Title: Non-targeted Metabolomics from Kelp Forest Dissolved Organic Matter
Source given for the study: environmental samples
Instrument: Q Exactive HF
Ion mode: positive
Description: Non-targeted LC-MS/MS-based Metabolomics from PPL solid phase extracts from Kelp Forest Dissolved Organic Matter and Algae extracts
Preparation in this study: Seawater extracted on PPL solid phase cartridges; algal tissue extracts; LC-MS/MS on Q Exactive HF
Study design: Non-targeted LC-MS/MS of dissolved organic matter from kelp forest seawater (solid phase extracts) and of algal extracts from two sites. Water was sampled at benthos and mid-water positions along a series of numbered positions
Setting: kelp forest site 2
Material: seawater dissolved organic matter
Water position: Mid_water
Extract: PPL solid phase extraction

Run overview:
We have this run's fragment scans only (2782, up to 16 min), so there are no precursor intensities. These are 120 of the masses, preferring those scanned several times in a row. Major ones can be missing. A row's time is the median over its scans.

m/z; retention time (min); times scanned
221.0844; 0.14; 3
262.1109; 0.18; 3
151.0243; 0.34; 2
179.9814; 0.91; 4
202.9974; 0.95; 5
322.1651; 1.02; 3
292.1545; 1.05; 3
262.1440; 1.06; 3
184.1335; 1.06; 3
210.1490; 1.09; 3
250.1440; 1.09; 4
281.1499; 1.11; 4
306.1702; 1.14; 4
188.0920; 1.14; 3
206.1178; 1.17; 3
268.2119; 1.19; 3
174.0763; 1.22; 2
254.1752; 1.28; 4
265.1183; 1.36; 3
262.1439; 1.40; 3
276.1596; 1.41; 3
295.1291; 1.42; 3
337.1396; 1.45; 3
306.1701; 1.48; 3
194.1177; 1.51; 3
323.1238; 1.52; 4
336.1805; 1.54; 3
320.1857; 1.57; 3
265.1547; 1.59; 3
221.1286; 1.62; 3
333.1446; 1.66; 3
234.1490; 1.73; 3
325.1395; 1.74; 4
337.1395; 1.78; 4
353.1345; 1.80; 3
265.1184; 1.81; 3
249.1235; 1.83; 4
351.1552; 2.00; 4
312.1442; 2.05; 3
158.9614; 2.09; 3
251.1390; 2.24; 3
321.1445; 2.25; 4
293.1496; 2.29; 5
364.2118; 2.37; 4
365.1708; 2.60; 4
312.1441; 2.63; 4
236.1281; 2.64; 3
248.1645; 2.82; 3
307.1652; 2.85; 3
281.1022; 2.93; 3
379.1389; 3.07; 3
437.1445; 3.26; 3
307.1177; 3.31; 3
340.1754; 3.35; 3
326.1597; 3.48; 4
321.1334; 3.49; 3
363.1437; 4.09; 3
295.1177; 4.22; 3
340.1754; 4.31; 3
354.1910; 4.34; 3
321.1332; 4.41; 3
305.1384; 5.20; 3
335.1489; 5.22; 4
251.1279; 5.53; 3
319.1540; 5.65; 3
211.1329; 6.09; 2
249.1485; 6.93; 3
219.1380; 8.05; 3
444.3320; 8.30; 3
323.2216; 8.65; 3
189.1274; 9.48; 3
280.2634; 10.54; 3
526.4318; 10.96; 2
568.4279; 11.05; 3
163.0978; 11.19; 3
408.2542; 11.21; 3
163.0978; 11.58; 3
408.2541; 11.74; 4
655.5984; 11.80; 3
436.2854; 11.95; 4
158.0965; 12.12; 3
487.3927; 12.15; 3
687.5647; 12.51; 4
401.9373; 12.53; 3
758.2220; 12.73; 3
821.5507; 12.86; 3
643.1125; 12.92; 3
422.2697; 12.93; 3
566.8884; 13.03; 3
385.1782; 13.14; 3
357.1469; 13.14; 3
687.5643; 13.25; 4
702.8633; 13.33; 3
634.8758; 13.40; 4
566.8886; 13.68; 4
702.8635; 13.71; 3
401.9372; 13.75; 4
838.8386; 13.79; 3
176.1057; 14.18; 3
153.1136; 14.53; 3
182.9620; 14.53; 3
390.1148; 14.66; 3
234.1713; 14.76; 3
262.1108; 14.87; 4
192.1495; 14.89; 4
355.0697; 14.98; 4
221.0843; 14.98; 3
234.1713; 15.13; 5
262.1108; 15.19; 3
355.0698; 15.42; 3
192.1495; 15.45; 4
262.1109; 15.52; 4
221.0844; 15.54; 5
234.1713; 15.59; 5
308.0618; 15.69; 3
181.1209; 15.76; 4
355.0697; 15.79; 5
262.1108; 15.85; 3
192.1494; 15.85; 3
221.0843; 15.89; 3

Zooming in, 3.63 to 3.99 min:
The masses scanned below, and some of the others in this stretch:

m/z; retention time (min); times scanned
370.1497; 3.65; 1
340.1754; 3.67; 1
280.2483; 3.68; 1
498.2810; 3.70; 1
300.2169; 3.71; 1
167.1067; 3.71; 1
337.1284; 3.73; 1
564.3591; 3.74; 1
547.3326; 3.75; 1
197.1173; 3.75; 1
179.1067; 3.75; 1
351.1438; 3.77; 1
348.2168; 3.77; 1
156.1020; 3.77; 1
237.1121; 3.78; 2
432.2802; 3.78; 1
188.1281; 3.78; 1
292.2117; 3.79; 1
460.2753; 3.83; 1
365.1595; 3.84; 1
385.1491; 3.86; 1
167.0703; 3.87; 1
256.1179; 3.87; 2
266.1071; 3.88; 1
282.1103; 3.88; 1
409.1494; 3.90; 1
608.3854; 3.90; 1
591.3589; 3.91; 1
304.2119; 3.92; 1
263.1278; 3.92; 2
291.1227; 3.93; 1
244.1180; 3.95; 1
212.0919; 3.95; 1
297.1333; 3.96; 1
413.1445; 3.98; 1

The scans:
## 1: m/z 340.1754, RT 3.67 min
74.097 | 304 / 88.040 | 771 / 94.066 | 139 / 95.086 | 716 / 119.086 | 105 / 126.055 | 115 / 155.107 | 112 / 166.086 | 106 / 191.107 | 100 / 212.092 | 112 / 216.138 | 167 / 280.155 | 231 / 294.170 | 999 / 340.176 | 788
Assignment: Likely formula C17H25NO6 ([M+H]+, ion C17H26NO6+). Class: Carboxylic acids and derivatives.
Assigned peaks: 340.176 C17H26NO6+ (precursor); 294.170 C16H24NO4+ (loss of CH2O2); 280.155 C15H22NO4+ (loss of C2H4O2); 216.138 C14H18NO+ (loss of C3H8O5); 212.092 C10H14NO4+ (loss of C7H12O2); 191.107 C12H15O2+ (loss of C5H11NO4); 166.086 C9H12NO2+ (loss of C8H14O4); 155.107 C9H15O2+ (loss of C8H11NO4); 126.055 C6H8NO2+; 119.086 C9H11+; 95.086 C7H11+; 94.066 C6H8N+; 88.040 C3H6NO2+; 74.097 C4H12N+

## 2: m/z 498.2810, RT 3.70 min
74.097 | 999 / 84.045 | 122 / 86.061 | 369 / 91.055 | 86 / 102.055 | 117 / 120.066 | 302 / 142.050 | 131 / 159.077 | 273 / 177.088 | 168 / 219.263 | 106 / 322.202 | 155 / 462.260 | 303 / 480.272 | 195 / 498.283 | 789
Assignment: The ion is C24H40N3O8+.
Assigned peaks: 498.283 C24H40N3O8+ (precursor); 480.272 C24H38N3O7+ (loss of H2O); 462.260 C24H36N3O6+ (loss of 2 H2O); 322.202 C18H28NO4+ (loss of C6H12N2O4); 177.088 C6H13N2O4+; 159.077 C6H11N2O3+; 142.050 C6H8NO3+; 120.066 C4H10NO3+; 102.055 C4H8NO2+; 91.055 C7H7+; 86.061 C4H8NO+; 84.045 C4H6NO+; 74.097 C4H12N+

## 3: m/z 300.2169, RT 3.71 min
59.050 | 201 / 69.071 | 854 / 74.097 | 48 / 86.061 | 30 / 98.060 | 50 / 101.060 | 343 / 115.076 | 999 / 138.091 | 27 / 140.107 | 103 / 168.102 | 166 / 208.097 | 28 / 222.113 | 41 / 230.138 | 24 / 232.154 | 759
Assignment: The ion is C16H30NO4+.
Assigned peaks: 232.154 C11H22NO4+ (loss of C5H8); 168.102 C9H14NO2+ (loss of C7H16O2); 140.107 C8H14NO+ (loss of C8H16O3); 115.076 C6H11O2+ (loss of C10H19NO2); 101.060 C5H9O2+ (loss of C11H21NO2); 98.060 C5H8NO+; 74.097 C4H12N+; 69.071 C5H9+; 59.050 C3H7O+

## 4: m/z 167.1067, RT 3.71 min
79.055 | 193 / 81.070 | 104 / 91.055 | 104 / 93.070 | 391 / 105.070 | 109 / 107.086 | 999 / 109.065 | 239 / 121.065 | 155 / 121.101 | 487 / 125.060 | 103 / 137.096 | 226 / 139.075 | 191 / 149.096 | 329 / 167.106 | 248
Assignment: The ion is C10H15O2+.
Assigned peaks: 167.106 C10H15O2+ (precursor); 149.096 C10H13O+ (loss of H2O); 139.075 C8H11O2+ (loss of C2H4); 137.096 C9H13O+ (loss of CH2O); 125.060 C7H9O2+ (loss of C3H6); 121.101 C9H13+ (loss of CH2O2); 121.065 C8H9O+ (loss of C2H6O); 109.065 C7H9O+ (loss of C3H6O); 107.086 C8H11+ (loss of C2H4O2); 105.070 C8H9+ (loss of C2H6O2); 93.070 C7H9+ (loss of C3H6O2); 91.055 C7H7+ (loss of C3H8O2); 81.070 C6H9+ (loss of C4H6O2); 79.055 C6H7+ (loss of C4H8O2)

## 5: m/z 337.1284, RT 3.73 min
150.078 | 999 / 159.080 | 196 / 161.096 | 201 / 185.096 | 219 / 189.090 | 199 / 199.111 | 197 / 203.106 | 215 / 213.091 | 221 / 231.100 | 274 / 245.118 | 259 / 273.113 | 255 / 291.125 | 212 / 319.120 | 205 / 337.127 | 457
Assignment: The ion is C17H21O7+. A better scan would help confirm this.
Assigned peaks: 337.127 C17H21O7+ (precursor); 291.125 C16H19O5+ (loss of CH2O2); 273.113 C16H17O4+ (loss of CH2O2 + H2O); 245.118 C15H17O3+ (loss of C2H4O4); 213.091 C14H13O2+ (loss of C3H8O5); 203.106 C13H15O2+ (loss of C4H6O5); 185.096 C13H13O+ (loss of C4H8O6); 161.096 C11H13O+ (loss of C6H8O6); 159.080 C11H11O+ (loss of C6H10O6)

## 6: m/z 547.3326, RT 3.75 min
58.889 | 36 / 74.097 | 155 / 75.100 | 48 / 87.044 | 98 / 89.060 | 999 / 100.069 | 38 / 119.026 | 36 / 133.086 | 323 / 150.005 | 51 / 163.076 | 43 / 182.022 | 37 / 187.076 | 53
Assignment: Likely dodecaethylene glycol, OCCOCCOCCOCCOCCOCCOCCOCCOCCOCCOCCOCCO (C24H50O13, [M+H]+). Class: Organooxygen compounds.
Ranked candidates for C24H50O13 [M+H]+: 81% dodecaethylene glycol, OCCOCCOCCOCCOCCOCCOCCOCCOCCOCCOCCOCCO; 19% not listed
Assigned peaks: 187.076 C12H11O2+; 163.076 C10H11O2+; 133.086 C6H13O3+ (*CCOCCOCCO); 89.060 C4H9O2+ (*CCOCCO); 87.044 C4H7O2+

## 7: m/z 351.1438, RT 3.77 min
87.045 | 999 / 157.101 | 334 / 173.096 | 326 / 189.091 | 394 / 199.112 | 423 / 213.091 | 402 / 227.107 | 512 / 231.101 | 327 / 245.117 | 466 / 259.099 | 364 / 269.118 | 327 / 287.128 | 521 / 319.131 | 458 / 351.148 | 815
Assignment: Neutral losses: CH2O2 + H2O to 287.128, C6H10O5 to 189.091. Small ions: 87.045 C4H7O2+. No confident formula. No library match.

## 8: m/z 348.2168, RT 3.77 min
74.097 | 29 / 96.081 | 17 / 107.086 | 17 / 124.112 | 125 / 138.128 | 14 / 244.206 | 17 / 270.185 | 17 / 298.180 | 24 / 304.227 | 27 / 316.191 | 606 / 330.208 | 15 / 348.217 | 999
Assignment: Likely formula C20H29NO4 ([M+H]+, ion C20H30NO4+).

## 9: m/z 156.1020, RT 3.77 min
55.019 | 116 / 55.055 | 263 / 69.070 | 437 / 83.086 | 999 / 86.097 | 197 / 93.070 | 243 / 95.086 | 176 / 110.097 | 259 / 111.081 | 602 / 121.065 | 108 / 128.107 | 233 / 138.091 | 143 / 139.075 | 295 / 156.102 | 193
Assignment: The ion is C8H14NO2+.
Assigned peaks: 156.102 C8H14NO2+ (precursor); 139.075 C8H11O2+ (loss of NH3); 138.091 C8H12NO+ (loss of H2O); 128.107 C7H14NO+ (loss of CO); 121.065 C8H9O+ (loss of H2O + NH3); 111.081 C7H11O+ (loss of CH3NO); 110.097 C7H12N+ (loss of CH2O2); 95.086 C7H11+ (loss of CH3NO2); 93.070 C7H9+ (loss of CH5NO2); 86.097 C5H12N+ (loss of C3H2O2); 83.086 C6H11+ (loss of C2H3NO2); 69.070 C5H9+ (loss of C3H5NO2); 55.055 C4H7+ (loss of C4H7NO2); 55.019 C3H3O+ (loss of C5H11NO)

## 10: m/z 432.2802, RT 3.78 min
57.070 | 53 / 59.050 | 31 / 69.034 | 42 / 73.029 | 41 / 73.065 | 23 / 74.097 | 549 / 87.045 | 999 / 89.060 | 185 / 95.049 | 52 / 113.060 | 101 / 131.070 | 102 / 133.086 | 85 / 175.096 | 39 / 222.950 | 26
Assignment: Ion formula probably C18H42NO10+.
Assigned peaks: 133.086 C6H13O3+; 131.070 C6H11O3+; 113.060 C6H9O2+; 95.049 C6H7O+; 89.060 C4H9O2+; 87.045 C4H7O2+; 73.029 C3H5O2+; 69.034 C4H5O+; 57.070 C4H9+

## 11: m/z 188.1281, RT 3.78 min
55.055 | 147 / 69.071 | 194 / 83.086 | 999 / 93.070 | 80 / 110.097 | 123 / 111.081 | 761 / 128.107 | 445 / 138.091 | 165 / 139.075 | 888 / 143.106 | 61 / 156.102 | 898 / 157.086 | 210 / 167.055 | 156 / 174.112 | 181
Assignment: Likely formula C9H17NO3 ([M+H]+, ion C9H18NO3+). Class: Fatty Acyls.
Ranked candidates for C9H17NO3 [M+H]+: 35% methyl 8-amino-8-oxooctanoate, COC(=O)CCCCCCC(N)=O; 4% 9-amino-9-oxononanoic acid, NC(=O)CCCCCCCC(=O)O; 61% not listed
Assigned peaks: 174.112 C8H16NO3+ (loss of CH2); 157.086 C8H13O3+ (loss of CH5N); 156.102 C8H14NO2+ (loss of CH4O); 143.106 C8H15O2+ (loss of CH3NO); 139.075 C8H11O2+; 138.091 C8H12NO+; 128.107 C7H14NO+ (loss of C2H4O2); 111.081 C7H11O+ (loss of C2H7NO2); 110.097 C7H12N+ (loss of C2H6O3); 93.070 C7H9+; 83.086 C6H11+ (loss of C3H7NO3); 69.071 C5H9+ (loss of C4H9NO3); 55.055 C4H7+ (loss of C5H11NO3)

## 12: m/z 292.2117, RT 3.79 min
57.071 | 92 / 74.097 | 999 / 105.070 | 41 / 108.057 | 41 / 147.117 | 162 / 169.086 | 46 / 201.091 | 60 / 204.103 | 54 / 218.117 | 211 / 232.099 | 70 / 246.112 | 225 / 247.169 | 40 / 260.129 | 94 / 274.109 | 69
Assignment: Ion formula probably C14H30NO5+. This ion alone may not settle the call.
Assigned peaks: 147.117 C11H15+; 105.070 C8H9+; 74.097 C4H12N+; 57.071 C4H9+

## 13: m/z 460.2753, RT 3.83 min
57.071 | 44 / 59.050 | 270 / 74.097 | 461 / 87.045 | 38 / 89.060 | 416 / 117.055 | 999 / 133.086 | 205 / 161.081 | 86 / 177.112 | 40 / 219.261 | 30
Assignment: Ion formula probably C19H42NO11+. Class: Carboxylic acids and derivatives.
Assigned peaks: 177.112 C8H17O4+; 161.081 C7H13O4+; 133.086 C6H13O3+; 117.055 C5H9O3+; 89.060 C4H9O2+; 59.050 C3H7O+; 57.071 C4H9+

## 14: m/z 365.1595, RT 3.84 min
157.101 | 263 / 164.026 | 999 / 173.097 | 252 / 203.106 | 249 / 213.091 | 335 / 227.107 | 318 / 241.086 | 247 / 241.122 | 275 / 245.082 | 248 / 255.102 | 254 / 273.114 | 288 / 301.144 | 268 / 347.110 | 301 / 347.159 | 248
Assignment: Likely formula C19H24O7 ([M+H]+, ion C19H25O7+).
Assigned peaks: 301.144 C18H21O4+ (loss of CH2O2 + H2O); 273.114 C16H17O4+ (loss of C3H8O3); 255.102 C16H15O3+; 245.082 C14H13O4+ (loss of C5H12O3); 241.122 C16H17O2+ (loss of C3H8O5); 227.107 C15H15O2+ (loss of C4H10O5); 213.091 C14H13O2+ (loss of C5H12O5); 173.097 C12H13O+ (loss of C7H12O6); 157.101 C12H13+

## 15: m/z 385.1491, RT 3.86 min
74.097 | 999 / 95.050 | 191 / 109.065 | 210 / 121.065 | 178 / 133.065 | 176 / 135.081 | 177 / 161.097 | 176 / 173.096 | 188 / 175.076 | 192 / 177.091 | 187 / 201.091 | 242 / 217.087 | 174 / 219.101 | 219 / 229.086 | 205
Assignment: Likely formula C18H24O9 ([M+H]+, ion C18H25O9+).
Assigned peaks: 219.101 C13H15O3+ (loss of C5H10O6); 217.087 C13H13O3+ (loss of C5H12O6); 201.091 C13H13O2+ (loss of C5H12O7); 177.091 C11H13O2+; 175.076 C11H11O2+; 173.096 C12H13O+; 161.097 C11H13O+; 135.081 C9H11O+; 133.065 C9H9O+; 121.065 C8H9O+; 109.065 C7H9O+; 95.050 C6H7O+

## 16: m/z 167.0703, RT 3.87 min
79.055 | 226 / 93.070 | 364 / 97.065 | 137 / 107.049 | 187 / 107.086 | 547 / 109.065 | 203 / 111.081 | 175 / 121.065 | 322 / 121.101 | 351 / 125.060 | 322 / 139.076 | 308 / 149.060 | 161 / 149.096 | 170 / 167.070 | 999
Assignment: Likely formula C9H10O3 ([M+H]+, ion C9H11O3+).
Assigned peaks: 167.070 C9H11O3+ (precursor); 149.060 C9H9O2+ (loss of H2O); 139.076 C8H11O2+ (loss of CO); 125.060 C7H9O2+ (loss of C2H2O); 121.065 C8H9O+ (loss of CH2O2); 111.081 C7H11O+ (loss of C2O2); 109.065 C7H9O+ (loss of C2H2O2); 107.049 C7H7O+ (loss of C2H4O2); 97.065 C6H9O+ (loss of C3H2O2); 93.070 C7H9+ (loss of C2H2O3); 79.055 C6H7+ (loss of C3H4O3)

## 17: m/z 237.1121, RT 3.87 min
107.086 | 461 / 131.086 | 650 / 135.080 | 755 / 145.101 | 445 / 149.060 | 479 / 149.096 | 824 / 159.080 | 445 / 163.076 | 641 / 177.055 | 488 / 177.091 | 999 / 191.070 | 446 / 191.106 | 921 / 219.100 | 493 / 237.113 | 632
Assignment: The ion is C13H17O4+.
Assigned peaks: 237.113 C13H17O4+ (precursor); 191.106 C12H15O2+ (loss of CH2O2); 177.091 C11H13O2+ (loss of C2H4O2); 177.055 C10H9O3+ (loss of C3H8O); 163.076 C10H11O2+ (loss of C3H6O2); 159.080 C11H11O+ (loss of C2H6O3); 149.096 C10H13O+ (loss of C3H4O3); 149.060 C9H9O2+ (loss of C4H8O2); 145.101 C11H13+ (loss of C2H4O4); 135.080 C9H11O+ (loss of C4H6O3); 131.086 C10H11+ (loss of C3H6O4); 107.086 C8H11+ (loss of C5H6O4)

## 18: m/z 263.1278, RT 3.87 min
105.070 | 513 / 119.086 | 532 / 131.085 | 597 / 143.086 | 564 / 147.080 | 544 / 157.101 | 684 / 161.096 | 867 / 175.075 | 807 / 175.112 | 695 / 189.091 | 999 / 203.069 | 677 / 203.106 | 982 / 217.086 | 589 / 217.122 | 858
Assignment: Neutral losses: CH2O2 to 217.122, C2H6O to 217.086, C2H4O2 to 203.106, C5H8O4 to 131.085. Small ions: 161.096 C11H13O+, 157.101 C12H13+, 147.080 C10H11O+, 143.086 C11H11+, 119.086 C9H11+, 105.070 C8H9+. No confident formula. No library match.

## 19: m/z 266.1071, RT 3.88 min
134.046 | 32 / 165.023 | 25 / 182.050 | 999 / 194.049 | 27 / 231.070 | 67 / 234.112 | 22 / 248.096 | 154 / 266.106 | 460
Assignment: Likely CSc1nc(NCC=C(C)CO)c2[nH]cnc2n1 (C11H15N5OS, [M+H]+). Class: Imidazopyrimidines.
Ranked candidates for C11H15N5OS [M+H]+: 80% CSc1nc(NCC=C(C)CO)c2[nH]cnc2n1; 20% not listed
Assigned peaks: 266.106 C11H16N5OS+ (precursor); 231.070 C11H11N4S+ (loss of H2O + NH3); 182.050 C6H8N5S+ (*Nc1nc(SC)nc2nc[nH]c12)

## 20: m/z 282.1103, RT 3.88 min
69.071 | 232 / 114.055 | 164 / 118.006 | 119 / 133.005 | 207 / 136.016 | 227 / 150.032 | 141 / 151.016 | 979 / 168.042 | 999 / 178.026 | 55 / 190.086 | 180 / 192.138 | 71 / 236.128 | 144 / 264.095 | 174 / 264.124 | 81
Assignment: Likely calcium adduct ion: CaC8H22N2O6+.

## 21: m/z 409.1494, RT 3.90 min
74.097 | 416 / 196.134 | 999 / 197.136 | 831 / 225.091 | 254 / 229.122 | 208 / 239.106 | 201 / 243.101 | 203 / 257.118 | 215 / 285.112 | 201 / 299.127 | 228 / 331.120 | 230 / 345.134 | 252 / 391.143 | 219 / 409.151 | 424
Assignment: Likely formula C20H24O9 ([M+H]+, ion C20H25O9+).
Assigned peaks: 409.151 C20H25O9+ (precursor); 345.134 C19H21O6+ (loss of CH2O2 + H2O); 257.118 C16H17O3+ (loss of C4H8O6); 239.106 C16H15O2+ (loss of C4H10O7); 229.122 C15H17O2+ (loss of C5H8O7)

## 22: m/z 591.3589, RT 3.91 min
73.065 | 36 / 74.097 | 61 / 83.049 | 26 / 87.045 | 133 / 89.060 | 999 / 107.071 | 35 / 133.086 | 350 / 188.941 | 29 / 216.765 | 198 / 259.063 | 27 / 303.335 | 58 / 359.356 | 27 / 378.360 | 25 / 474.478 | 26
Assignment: HO-PEG13-OH, OCCOCCOCCOCCOCCOCCOCCOCCOCCOCCOCCOCCOCCO; C26H54O14, [M+H]+. No standard was run. Class: Organooxygen compounds.
Ranked candidates for C26H54O14 [M+H]+: 93% HO-PEG13-OH, OCCOCCOCCOCCOCCOCCOCCOCCOCCOCCOCCOCCOCCO; 7% not listed
Assigned peaks: 133.086 C6H13O3+ (*CCOCCOCCO); 89.060 C4H9O2+ (*CCOCCO); 87.045 C4H7O2+

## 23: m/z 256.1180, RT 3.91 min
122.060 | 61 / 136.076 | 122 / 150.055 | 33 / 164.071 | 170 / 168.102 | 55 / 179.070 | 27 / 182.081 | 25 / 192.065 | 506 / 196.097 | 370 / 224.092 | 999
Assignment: Likely formula C12H17NO5 ([M+H]+, ion C12H18NO5+).
Ranked candidates for C12H17NO5 [M+H]+: 8% COC(=O)CCC1(C)C=C(CC(=O)OC)NC1=O; 6% COC(=O)C=C1CNC(=O)C1(C)CCC(=O)OC; 4% COC(=O)CCC1C(=O)NC2(C)OC(=O)CC12C; 82% not listed
Assigned peaks: 224.092 C11H14NO4+ (loss of CH4O); 196.097 C10H14NO3+ (loss of C2H4O2); 192.065 C10H10NO3+; 168.102 C9H14NO2+ (loss of C3H4O3); 164.071 C9H10NO2+ (loss of C3H8O3); 136.076 C8H10NO+ (loss of C4H8O4); 122.060 C7H8NO+ (loss of C5H10O4)

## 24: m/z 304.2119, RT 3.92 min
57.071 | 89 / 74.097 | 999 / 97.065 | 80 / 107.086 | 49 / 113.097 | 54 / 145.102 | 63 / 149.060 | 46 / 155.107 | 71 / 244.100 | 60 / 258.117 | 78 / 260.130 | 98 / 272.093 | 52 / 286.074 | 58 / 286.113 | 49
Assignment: Tentative formulas, best first: C15H30NO5+ 0.62. Under C15H30NO5+: assigned product ions: 155.107 C9H15O2+, 149.060 C9H9O2+, 145.102 C11H13+, 113.097 C7H13O+, 107.086 C8H11+, 97.065 C6H9O+, 74.097 C4H12N+, 57.071 C4H9+. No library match.

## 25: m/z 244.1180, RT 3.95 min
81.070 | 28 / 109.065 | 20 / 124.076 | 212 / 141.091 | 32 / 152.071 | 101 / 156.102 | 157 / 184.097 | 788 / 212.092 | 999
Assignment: The ion is C11H18NO5+. Class: Carboxylic acids and derivatives.
Assigned peaks: 212.092 C10H14NO4+ (loss of CH4O); 184.097 C9H14NO3+ (loss of C2H4O2); 156.102 C8H14NO2+ (loss of C3H4O3); 152.071 C8H10NO2+ (loss of C3H8O3); 124.076 C7H10NO+ (loss of C4H8O4)

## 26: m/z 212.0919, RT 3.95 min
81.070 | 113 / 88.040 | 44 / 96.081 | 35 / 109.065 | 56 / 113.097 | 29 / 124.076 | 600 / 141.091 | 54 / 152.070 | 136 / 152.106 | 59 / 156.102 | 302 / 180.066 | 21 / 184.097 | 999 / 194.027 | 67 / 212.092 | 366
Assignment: The ion is C10H14NO4+.
Assigned peaks: 212.092 C10H14NO4+ (precursor); 184.097 C9H14NO3+ (loss of CO); 156.102 C8H14NO2+ (loss of C2O2); 152.070 C8H10NO2+ (loss of C2H4O2); 141.091 C8H13O2+ (loss of C2HNO2); 124.076 C7H10NO+ (loss of C3H4O3); 109.065 C7H9O+ (loss of C3H5NO3); 88.040 C3H6NO2+ (loss of C7H8O2); 81.070 C6H9+ (loss of C4H5NO4)

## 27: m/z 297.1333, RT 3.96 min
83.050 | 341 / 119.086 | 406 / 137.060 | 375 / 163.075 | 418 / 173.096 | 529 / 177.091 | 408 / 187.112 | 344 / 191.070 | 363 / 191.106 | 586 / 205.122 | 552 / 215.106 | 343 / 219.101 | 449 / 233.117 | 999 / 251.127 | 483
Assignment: Likely formula C15H20O6 ([M+H]+, ion C15H21O6+).
Assigned peaks: 233.117 C14H17O3+ (loss of CH2O2 + H2O); 215.106 C14H15O2+; 191.070 C11H11O3+ (loss of C4H10O3); 187.112 C13H15O+ (loss of C2H6O5); 177.091 C11H13O2+ (loss of C4H8O4); 173.096 C12H13O+ (loss of C3H8O5); 163.075 C10H11O2+ (loss of C5H10O4); 137.060 C8H9O2+ (loss of C7H12O4); 119.086 C9H11+ (loss of C6H10O6); 83.050 C5H7O+

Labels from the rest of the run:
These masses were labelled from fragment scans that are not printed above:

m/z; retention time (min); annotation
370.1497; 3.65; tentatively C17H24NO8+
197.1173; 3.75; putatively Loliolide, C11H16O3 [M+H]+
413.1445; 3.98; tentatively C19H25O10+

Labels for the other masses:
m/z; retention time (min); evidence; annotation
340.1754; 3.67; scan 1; probably C17H25NO6 [M+H]+
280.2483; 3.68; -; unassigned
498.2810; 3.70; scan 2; C24H40N3O8+
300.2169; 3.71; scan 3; C16H30NO4+
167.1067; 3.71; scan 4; C10H15O2+
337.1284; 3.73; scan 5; probably C17H21O7+
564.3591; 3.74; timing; probably [M+NH4]+ of the molecule that gives 547.3326 (likely dodecaethylene glycol), usually a lab contaminant
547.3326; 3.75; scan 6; likely dodecaethylene glycol, C24H50O13 [M+H]+, usually a lab contaminant
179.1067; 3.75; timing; probably [M+H-H2O]+ of the molecule that gives 197.1173 (putatively Loliolide)
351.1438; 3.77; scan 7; unassigned
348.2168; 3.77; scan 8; probably C20H29NO4 [M+H]+
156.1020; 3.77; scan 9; C8H14NO2+
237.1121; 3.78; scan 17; C13H17O4+
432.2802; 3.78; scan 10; tentatively C18H42NO10+
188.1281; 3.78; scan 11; probably C9H17NO3 [M+H]+
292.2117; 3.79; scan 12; tentatively C14H30NO5+
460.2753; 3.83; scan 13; tentatively C19H42NO11+, in a PEG-type series, so probably a contaminant
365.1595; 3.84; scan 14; probably C19H24O7 [M+H]+
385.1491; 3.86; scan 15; probably C18H24O9 [M+H]+
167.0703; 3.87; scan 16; probably C9H10O3 [M+H]+
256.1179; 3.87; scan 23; probably C12H17NO5 [M+H]+
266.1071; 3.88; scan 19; likely CSc1nc(NCC=C(C)CO)c2[nH]cnc2n1, C11H15N5OS [M+H]+
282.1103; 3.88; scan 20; probably a calcium adduct ion
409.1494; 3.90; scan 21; probably C20H24O9 [M+H]+
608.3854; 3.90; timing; probably [M+NH4]+ of the molecule that gives 591.3589 (HO-PEG13-OH), usually a lab contaminant
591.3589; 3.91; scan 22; HO-PEG13-OH, C26H54O14 [M+H]+, usually a lab contaminant
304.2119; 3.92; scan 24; unassigned
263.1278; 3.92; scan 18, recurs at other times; unassigned (perhaps background, or a peak's tail)
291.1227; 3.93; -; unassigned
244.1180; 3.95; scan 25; C11H18NO5+
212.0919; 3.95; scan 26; C10H14NO4+
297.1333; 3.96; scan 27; probably C15H20O6 [M+H]+

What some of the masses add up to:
- At 3.75 min, 2 masses probably come from one molecule, likely dodecaethylene glycol (C24H50O13), usually a lab contaminant: 547.3326 [M+H]+ and 564.3591 [M+NH4]+.
- At 3.75 min, 2 masses probably come from one molecule, putatively Loliolide (C11H16O3): 197.1173 [M+H]+ and 179.1067 [M+H-H2O]+.
- At 3.91 min, 2 masses probably come from one molecule, HO-PEG13-OH (C26H54O14), usually a lab contaminant: 591.3589 [M+H]+ and 608.3854 [M+NH4]+.